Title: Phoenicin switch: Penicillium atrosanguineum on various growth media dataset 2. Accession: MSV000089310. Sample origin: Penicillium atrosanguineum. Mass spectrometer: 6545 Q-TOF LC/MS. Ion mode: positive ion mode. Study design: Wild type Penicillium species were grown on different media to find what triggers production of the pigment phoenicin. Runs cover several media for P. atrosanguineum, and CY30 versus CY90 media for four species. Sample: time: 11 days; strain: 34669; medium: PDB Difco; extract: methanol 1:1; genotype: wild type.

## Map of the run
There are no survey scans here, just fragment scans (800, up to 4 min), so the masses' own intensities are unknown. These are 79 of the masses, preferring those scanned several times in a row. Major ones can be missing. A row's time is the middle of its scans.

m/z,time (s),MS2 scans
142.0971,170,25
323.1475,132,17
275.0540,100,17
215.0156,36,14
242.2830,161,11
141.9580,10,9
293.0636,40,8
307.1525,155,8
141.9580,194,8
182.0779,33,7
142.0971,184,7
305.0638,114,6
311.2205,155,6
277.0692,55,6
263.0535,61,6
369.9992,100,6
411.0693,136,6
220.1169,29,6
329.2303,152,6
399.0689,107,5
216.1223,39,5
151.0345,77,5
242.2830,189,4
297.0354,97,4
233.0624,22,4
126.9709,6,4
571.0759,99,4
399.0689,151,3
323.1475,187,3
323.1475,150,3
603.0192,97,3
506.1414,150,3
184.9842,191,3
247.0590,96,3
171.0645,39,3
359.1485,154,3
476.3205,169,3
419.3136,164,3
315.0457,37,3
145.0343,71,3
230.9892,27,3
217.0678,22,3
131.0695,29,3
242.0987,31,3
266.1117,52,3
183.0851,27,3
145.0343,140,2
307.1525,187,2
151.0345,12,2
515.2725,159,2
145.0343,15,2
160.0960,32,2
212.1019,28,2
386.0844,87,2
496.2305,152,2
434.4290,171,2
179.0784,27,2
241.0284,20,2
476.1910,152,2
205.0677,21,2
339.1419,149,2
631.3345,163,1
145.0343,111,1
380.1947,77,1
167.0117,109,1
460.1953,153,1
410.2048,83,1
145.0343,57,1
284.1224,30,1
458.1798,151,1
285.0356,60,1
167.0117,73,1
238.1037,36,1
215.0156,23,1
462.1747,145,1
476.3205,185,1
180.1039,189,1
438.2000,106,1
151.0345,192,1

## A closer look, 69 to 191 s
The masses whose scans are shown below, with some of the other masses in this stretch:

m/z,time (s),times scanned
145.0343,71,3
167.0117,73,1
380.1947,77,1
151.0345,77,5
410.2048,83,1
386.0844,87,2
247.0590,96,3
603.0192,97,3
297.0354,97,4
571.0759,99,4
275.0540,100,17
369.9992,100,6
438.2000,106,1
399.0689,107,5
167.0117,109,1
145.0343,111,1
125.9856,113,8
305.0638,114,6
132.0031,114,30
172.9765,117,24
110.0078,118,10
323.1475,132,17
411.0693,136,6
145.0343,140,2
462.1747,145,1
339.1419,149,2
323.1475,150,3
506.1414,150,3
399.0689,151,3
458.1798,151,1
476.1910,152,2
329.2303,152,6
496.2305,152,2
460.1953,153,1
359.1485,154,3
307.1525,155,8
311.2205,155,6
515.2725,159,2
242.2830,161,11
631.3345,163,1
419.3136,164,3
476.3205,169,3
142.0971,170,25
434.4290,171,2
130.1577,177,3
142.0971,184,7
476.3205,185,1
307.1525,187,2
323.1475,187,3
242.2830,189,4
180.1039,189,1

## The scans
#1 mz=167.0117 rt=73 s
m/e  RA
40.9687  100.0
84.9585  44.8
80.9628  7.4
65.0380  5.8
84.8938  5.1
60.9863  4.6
Likely inorganic or metal-containing ion.

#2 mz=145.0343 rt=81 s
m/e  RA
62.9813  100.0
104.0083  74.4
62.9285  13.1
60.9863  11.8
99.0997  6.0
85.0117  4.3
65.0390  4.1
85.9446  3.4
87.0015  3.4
Likely inorganic or metal-containing ion. A better scan would help confirm this.

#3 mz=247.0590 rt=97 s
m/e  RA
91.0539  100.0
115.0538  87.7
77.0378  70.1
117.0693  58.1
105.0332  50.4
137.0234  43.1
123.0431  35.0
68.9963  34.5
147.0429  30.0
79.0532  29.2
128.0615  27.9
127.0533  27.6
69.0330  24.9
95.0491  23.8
Likely formula C13H10O5 ([M+H]+, ion C13H11O5+).
Possible structures for C13H10O5 [M+H]+ (probability): 7,8-dihydroxy-3,9-dimethylpyrano[4,3-b][1]benzofuran-1-one, Cc1cc2oc3cc(O)c(O)c(C)c3c2c(=O)o1 (0.09); 6,7-dihydroxy-3,8-dimethylpyrano[4,3-b][1]benzofuran-1-one, Cc1cc2oc3c(O)c(O)c(C)cc3c2c(=O)o1 (0.05); Citromycin, Cc1cc(=O)c2c(o1)-c1cc(O)c(O)cc1OC2 (0.03); other (0.83)
Peaks: m/z 147.0429 C9H7O2+ (loss of C4H4O3); m/z 137.0234 C7H5O3+ (loss of C6H6O2); m/z 127.0533 C10H7+ (loss of C3H4O5); m/z 123.0431 C7H7O2+ (loss of C6H4O3); m/z 117.0693 C9H9+ (loss of C4H2O5); m/z 115.0538 C9H7+ (loss of C4H4O5); m/z 105.0332 C7H5O+ (loss of C6H6O4); m/z 95.0491 C6H7O+ (loss of C7H4O4); m/z 91.0539 C7H7+ (loss of C6H4O5); m/z 79.0532 C6H7+ (loss of C7H4O5); m/z 77.0378 C6H5+ (loss of C7H6O5); m/z 69.0330 C4H5O+ (loss of C9H6O4); m/z 68.9963 C3HO2+ (loss of C10H10O3)

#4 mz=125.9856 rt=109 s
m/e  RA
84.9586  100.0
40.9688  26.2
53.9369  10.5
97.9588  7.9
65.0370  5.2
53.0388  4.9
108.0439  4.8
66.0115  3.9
Likely inorganic or metal-containing ion.

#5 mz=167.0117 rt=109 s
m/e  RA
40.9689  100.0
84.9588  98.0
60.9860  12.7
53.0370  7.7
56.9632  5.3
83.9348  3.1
Likely inorganic or metal-containing ion.

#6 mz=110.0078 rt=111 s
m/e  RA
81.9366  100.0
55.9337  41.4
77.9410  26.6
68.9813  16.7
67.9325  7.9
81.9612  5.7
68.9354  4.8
Likely inorganic or metal-containing ion. A better scan would help confirm this.

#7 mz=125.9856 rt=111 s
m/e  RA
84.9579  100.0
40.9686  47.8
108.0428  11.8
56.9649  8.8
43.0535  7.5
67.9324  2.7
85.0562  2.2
Likely inorganic or metal-containing ion.

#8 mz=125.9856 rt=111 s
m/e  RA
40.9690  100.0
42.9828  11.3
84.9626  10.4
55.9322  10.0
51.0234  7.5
Likely inorganic or metal-containing ion.

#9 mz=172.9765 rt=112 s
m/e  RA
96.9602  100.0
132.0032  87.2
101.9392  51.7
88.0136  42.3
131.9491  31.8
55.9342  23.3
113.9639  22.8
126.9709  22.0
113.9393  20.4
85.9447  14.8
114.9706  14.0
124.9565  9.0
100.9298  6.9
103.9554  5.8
Likely inorganic or metal-containing ion.

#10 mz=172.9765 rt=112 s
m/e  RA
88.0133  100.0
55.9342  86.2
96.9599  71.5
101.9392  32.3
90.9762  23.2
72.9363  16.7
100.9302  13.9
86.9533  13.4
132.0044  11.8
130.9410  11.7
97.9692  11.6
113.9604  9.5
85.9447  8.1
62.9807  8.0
Likely inorganic or metal-containing ion.

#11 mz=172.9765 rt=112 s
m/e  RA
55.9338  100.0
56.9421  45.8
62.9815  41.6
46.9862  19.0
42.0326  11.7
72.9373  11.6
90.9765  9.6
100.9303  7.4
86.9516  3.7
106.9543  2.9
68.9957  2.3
Likely inorganic or metal-containing ion.

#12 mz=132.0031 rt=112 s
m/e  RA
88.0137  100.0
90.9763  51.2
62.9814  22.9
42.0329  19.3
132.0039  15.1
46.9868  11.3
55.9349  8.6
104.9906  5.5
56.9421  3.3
Likely inorganic or metal-containing ion. A better scan would help confirm this.

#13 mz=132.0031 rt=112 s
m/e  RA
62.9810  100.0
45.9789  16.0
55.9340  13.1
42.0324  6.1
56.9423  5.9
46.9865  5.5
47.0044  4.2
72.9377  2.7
Likely inorganic or metal-containing ion.

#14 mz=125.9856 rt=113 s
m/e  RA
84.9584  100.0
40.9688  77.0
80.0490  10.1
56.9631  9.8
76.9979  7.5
Likely inorganic or metal-containing ion.

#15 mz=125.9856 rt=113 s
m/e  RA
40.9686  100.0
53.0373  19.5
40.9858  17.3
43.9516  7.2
Likely inorganic or metal-containing ion. A better scan would help confirm this.

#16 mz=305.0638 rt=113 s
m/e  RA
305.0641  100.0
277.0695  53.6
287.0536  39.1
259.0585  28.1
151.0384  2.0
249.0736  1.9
Likely formula C15H12O7 ([M+H]+, ion C15H13O7+).
Peaks: m/z 305.0641 C15H13O7+ (precursor); m/z 287.0536 C15H11O6+ (loss of H2O); m/z 277.0695 C14H13O6+ (loss of CO); m/z 259.0585 C14H11O5+ (loss of CH2O2)

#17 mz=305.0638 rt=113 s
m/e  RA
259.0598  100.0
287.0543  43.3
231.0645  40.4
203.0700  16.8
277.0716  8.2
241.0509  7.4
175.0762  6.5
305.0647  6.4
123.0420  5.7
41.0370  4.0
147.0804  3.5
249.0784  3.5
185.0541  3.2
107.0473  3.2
Likely formula C15H12O7 ([M+H]+, ion C15H13O7+).
Possible structures for C15H12O7 [M+H]+ (probability): Taxifolin, O=C1c2c(O)cc(O)cc2OC(c2ccc(O)c(O)c2)C1O (0.12); other (0.88)
Peaks: m/z 305.0647 C15H13O7+ (precursor); m/z 287.0543 C15H11O6+ (loss of H2O); m/z 277.0716 C14H13O6+ (loss of CO); m/z 259.0598 C14H11O5+ (loss of CH2O2); m/z 241.0509 C14H9O4+ (loss of CH2O2 + H2O); m/z 231.0645 C13H11O4+ (loss of C2H2O3); m/z 203.0700 C12H11O3+ (loss of C3H2O4); m/z 175.0762 C11H11O2+ (loss of C4H2O5); m/z 123.0420 C7H7O2+ (loss of C8H6O5); m/z 41.0370 C3H5+

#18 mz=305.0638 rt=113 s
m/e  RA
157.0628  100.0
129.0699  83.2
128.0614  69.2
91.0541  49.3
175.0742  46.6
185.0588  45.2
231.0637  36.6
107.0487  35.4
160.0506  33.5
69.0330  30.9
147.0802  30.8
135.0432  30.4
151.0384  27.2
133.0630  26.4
Likely formula C15H12O7 ([M+H]+, ion C15H13O7+).
Peaks: m/z 231.0637 C13H11O4+ (loss of C2H2O3); m/z 185.0588 C12H9O2+ (loss of C3H4O5); m/z 175.0742 C11H11O2+ (loss of C4H2O5); m/z 157.0628 C11H9O+ (loss of C4H4O6); m/z 151.0384 C8H7O3+ (loss of C7H6O4); m/z 135.0432 C8H7O2+ (loss of C7H6O5); m/z 133.0630 C9H9O+ (loss of C6H4O6); m/z 129.0699 C10H9+ (loss of C5H4O7); m/z 107.0487 C7H7O+ (loss of C8H6O6); m/z 91.0541 C7H7+; m/z 69.0330 C4H5O+

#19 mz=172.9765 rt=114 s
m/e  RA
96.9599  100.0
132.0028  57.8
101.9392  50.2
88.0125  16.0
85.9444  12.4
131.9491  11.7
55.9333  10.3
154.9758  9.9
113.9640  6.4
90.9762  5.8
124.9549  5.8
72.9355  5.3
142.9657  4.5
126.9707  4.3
Likely inorganic or metal-containing ion.

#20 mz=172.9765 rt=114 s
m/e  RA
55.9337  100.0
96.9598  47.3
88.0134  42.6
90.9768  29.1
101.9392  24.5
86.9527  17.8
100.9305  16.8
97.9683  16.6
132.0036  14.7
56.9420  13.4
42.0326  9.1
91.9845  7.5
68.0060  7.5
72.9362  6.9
Likely inorganic or metal-containing ion.

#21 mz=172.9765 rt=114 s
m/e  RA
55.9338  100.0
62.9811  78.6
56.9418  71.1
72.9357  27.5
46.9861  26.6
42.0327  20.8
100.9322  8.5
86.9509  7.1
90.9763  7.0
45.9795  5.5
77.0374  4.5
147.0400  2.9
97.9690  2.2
Likely inorganic or metal-containing ion.

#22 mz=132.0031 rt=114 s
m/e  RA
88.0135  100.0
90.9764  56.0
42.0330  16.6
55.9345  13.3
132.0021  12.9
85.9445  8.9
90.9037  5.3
Likely inorganic or metal-containing ion. A better scan would help confirm this.

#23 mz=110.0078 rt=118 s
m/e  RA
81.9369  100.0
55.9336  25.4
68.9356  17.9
Likely inorganic or metal-containing ion.

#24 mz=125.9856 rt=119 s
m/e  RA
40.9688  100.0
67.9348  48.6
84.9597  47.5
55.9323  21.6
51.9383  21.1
Likely inorganic or metal-containing ion.

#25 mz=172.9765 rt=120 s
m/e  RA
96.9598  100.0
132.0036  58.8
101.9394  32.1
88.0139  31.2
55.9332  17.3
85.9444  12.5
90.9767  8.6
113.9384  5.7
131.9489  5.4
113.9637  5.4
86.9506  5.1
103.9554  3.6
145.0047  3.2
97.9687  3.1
Likely inorganic or metal-containing ion.

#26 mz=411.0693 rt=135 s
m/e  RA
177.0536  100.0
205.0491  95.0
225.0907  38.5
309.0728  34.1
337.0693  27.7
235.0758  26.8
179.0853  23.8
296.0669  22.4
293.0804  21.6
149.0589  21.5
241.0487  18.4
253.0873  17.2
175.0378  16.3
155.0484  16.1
Likely formula C21H14O9 ([M+H]+, ion C21H15O9+). A better scan would help confirm this.
Peaks: m/z 337.0693 C19H13O6+ (loss of C2H2O3); m/z 309.0728 C18H13O5+ (loss of C3H2O4); m/z 293.0804 C18H13O4+ (loss of C3H2O5); m/z 241.0487 C14H9O4+ (loss of C7H6O5); m/z 235.0758 C16H11O2+ (loss of C5H4O7); m/z 205.0491 C11H9O4+; m/z 179.0853 C14H11+; m/z 177.0536 C10H9O3+; m/z 175.0378 C10H7O3+; m/z 155.0484 C11H7O+; m/z 149.0589 C9H9O2+

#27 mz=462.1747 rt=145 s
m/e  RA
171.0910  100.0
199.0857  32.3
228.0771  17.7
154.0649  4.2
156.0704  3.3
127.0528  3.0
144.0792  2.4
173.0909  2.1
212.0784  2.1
Ion formula probably C24H24N5O5+. Class: Diazanaphthalenes.
Peaks: m/z 228.0771 C12H10N3O2+; m/z 199.0857 C12H11N2O+; m/z 171.0910 C11H11N2+; m/z 154.0649 C11H8N+

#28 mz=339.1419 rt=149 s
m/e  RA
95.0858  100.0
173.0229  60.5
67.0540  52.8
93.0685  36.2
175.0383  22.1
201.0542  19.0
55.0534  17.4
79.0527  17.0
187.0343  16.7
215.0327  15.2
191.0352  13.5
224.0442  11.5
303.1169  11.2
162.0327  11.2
Likely metal adduct ion.

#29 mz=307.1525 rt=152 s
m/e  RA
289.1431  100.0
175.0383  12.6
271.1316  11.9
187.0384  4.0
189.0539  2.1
Likely formula C17H22O5 ([M+H]+, ion C17H23O5+).
Peaks: m/z 289.1431 C17H21O4+ (loss of H2O); m/z 271.1316 C17H19O3+ (loss of 2 H2O); m/z 175.0383 C10H7O3+ (loss of C7H16O2)

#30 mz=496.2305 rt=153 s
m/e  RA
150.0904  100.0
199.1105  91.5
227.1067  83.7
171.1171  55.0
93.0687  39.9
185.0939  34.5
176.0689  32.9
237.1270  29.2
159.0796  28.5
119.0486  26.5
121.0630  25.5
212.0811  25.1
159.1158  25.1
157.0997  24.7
The ion is C28H34NO7+.
Peaks: m/z 237.1270 C17H17O+; m/z 227.1067 C15H15O2+; m/z 199.1105 C14H15O+; m/z 185.0939 C13H13O+; m/z 176.0689 C10H10NO2+; m/z 171.1171 C13H15+; m/z 159.1158 C12H15+; m/z 159.0796 C11H11O+; m/z 157.0997 C12H13+; m/z 150.0904 C9H12NO+; m/z 121.0630 C8H9O+; m/z 119.0486 C8H7O+; m/z 93.0687 C7H9+

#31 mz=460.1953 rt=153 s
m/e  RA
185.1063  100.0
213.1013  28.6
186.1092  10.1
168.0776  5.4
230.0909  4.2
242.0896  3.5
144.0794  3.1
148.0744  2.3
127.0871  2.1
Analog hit: Scequinadoline I | CC(C)C1(O)NC(=O)C(CC2(O)c3ccccc3N3C(=O)C(C)(C)NC32)n2c1nc1ccccc1c2=O | [M+H-H2O]+ | delta -26.0157 | -C2H2. Ion formula C25H26N5O4+. The link is tentative.
Peaks: m/z 230.0909 C12H12N3O2+; m/z 213.1013 C13H13N2O+; m/z 185.1063 C12H13N2+; m/z 144.0794 C10H10N+

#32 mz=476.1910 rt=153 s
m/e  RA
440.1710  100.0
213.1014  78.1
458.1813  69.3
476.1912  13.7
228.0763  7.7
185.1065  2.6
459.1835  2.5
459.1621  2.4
Likely formula C25H25N5O5 ([M+H]+, ion C25H26N5O5+). Class: Diazanaphthalenes.
Possible structures for C25H25N5O5 [M+H]+ (probability): CC1(C)NC2N(C1=O)c1ccccc1C2(O)CC1C(=O)NC(C)(O)c2nc3ccccc3c(=O)n21 (in silico) (0.19); other (0.81)
Peaks: m/z 476.1912 C25H26N5O5+ (precursor); m/z 458.1813 C25H24N5O4+ (loss of H2O); m/z 440.1710 C25H22N5O3+ (loss of 2 H2O); m/z 228.0763 C12H10N3O2+; m/z 213.1014 C13H13N2O+

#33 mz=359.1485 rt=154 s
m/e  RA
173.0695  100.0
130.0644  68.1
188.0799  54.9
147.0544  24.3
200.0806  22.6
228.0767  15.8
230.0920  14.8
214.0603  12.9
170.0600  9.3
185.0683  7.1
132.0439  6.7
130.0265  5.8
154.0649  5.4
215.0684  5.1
Likely formula C21H18N4O2 ([M+H]+, ion C21H19N4O2+).
Possible structures for C21H18N4O2 [M+H]+ (probability): Fumiquinazoline F, CC1N=C(O)C(Cc2c[nH]c3ccccc23)n2c1nc1ccccc1c2=O (0.20); other (0.80)
Peaks: m/z 230.0920 C12H12N3O2+ (loss of C9H7N); m/z 228.0767 C12H10N3O2+ (loss of C9H9N); m/z 214.0603 C11H8N3O2+ (loss of C10H11N); m/z 200.0806 C11H10N3O+ (loss of C10H9NO); m/z 188.0799 C10H10N3O+ (loss of C11H9NO); m/z 185.0683 C11H9N2O+ (loss of C10H10N2O); m/z 173.0695 C10H9N2O+ (loss of C11H10N2O); m/z 170.0600 C11H8NO+ (loss of C10H11N3O); m/z 154.0649 C11H8N+; m/z 147.0544 C8H7N2O+; m/z 132.0439 C8H6NO+; m/z 130.0644 C9H8N+

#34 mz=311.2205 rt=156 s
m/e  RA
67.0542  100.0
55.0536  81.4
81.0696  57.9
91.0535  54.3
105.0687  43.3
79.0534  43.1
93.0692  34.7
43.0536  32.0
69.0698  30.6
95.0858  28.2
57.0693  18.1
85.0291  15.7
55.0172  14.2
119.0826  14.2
The ion is C18H31O4+.
Peaks: m/z 105.0687 C8H9+; m/z 95.0858 C7H11+; m/z 93.0692 C7H9+; m/z 91.0535 C7H7+; m/z 85.0291 C4H5O2+; m/z 81.0696 C6H9+; m/z 79.0534 C6H7+; m/z 69.0698 C5H9+; m/z 67.0542 C5H7+; m/z 57.0693 C4H9+; m/z 55.0536 C4H7+; m/z 55.0172 C3H3O+; m/z 43.0536 C3H7+

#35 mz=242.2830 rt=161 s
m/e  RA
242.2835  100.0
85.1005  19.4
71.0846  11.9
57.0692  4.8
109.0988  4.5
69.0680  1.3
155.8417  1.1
The ion is C16H36N+. Class: Organonitrogen compounds.
Peaks: m/z 242.2835 C16H36N+ (precursor); m/z 85.1005 C6H13+ (loss of C10H23N); m/z 71.0846 C5H11+ (loss of C11H25N); m/z 69.0680 C5H9+; m/z 57.0692 C4H9+ (loss of C12H27N)

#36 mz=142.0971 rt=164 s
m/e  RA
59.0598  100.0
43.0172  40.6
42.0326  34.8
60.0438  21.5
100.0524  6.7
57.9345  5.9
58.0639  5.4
Likely formula C6H11N3O ([M+H]+, ion C6H12N3O+).
Peaks: m/z 60.0438 C2H6NO+ (loss of C4H6N2); m/z 59.0598 C2H7N2+ (loss of C4H5NO); m/z 58.0639 C3H8N+ (loss of C3H4N2O); m/z 43.0172 C2H3O+ (loss of C4H9N3); m/z 42.0326 C2H4N+ (loss of C4H8N2O)

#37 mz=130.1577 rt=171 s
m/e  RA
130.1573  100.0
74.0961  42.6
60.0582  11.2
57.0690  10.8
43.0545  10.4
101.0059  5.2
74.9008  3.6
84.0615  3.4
The ion is C8H20N+. Class: Organonitrogen compounds.
Peaks: m/z 130.1573 C8H20N+ (precursor); m/z 74.0961 C4H12N+ (loss of C4H8); m/z 57.0690 C4H9+ (loss of C4H11N); m/z 43.0545 C3H7+ (loss of C5H13N)

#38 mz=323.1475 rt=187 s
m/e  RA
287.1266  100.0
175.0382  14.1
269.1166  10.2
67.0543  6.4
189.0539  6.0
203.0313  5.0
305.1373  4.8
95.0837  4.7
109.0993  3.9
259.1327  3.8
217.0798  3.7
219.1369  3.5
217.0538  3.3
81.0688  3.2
Likely formula C17H22O6 ([M+H]+, ion C17H23O6+).
Peaks: m/z 305.1373 C17H21O5+ (loss of H2O); m/z 287.1266 C17H19O4+ (loss of 2 H2O); m/z 269.1166 C17H17O3+ (loss of 3 H2O); m/z 189.0539 C11H9O3+ (loss of C6H14O3); m/z 175.0382 C10H7O3+ (loss of C7H16O3); m/z 95.0837 C7H11+; m/z 67.0543 C5H7+

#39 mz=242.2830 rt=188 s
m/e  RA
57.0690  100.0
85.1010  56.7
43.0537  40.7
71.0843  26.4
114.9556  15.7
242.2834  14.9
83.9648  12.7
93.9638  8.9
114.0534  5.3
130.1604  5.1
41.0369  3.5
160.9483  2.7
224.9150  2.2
The ion is C16H36N+. Class: Organonitrogen compounds.
Peaks: m/z 242.2834 C16H36N+ (precursor); m/z 130.1604 C8H20N+ (loss of C8H16); m/z 85.1010 C6H13+ (loss of C10H23N); m/z 71.0843 C5H11+ (loss of C11H25N); m/z 57.0690 C4H9+ (loss of C12H27N); m/z 43.0537 C3H7+ (loss of C13H29N)

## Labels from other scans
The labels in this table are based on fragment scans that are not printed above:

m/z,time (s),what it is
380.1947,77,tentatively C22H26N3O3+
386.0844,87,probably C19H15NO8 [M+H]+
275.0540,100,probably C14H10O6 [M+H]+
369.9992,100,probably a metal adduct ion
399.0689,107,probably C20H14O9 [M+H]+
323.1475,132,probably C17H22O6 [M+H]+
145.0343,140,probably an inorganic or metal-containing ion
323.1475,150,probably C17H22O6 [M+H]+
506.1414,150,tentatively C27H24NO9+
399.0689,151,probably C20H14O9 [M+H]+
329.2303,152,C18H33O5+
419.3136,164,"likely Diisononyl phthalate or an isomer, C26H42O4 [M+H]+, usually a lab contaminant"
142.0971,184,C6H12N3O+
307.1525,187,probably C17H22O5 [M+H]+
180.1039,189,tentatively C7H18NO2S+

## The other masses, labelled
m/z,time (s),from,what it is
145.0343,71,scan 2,probably an inorganic or metal-containing ion
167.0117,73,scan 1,probably an inorganic or metal-containing ion
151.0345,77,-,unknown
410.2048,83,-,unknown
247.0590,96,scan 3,probably C13H10O5 [M+H]+
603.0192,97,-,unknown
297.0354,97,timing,probably [M+Na]+ of the molecule that gives 275.0540 (C14H10O6)
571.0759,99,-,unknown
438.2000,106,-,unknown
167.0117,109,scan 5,probably an inorganic or metal-containing ion
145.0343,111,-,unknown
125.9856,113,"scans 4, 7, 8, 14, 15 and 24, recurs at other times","probably an inorganic or metal-containing ion (perhaps background, or a peak's tail)"
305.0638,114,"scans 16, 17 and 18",probably C15H12O7 [M+H]+
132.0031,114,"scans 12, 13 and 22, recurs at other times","probably an inorganic or metal-containing ion (perhaps background, or a peak's tail)"
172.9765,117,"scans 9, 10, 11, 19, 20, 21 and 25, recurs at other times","probably an inorganic or metal-containing ion (perhaps background, or a peak's tail)"
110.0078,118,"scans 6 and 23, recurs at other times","probably an inorganic or metal-containing ion (perhaps background, or a peak's tail)"
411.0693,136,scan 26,probably C21H14O9 [M+H]+
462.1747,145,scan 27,tentatively C24H24N5O5+
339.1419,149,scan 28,probably a metal adduct ion
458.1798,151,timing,probably [M+H-H2O]+ of the molecule that gives 476.1910 (C25H25N5O5)
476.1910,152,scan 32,probably C25H25N5O5 [M+H]+
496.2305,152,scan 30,C28H34NO7+
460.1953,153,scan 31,C25H26N5O4+
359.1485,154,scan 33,probably C21H18N4O2 [M+H]+
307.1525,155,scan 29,probably C17H22O5 [M+H]+
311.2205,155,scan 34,C18H31O4+
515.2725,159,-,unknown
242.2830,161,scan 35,C16H36N+
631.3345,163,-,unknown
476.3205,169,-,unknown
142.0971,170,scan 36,probably C6H11N3O [M+H]+
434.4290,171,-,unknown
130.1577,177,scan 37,C8H20N+
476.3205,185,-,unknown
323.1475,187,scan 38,probably C17H22O6 [M+H]+
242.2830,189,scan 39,C16H36N+

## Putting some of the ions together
- At 100 s, 2 masses probably come from one molecule, C14H10O6: 275.0540 [M+H]+ and 297.0354 [M+Na]+.
- At 152 s, 2 masses probably come from one molecule, C25H25N5O5: 476.1910 [M+H]+ and 458.1798 [M+H-H2O]+.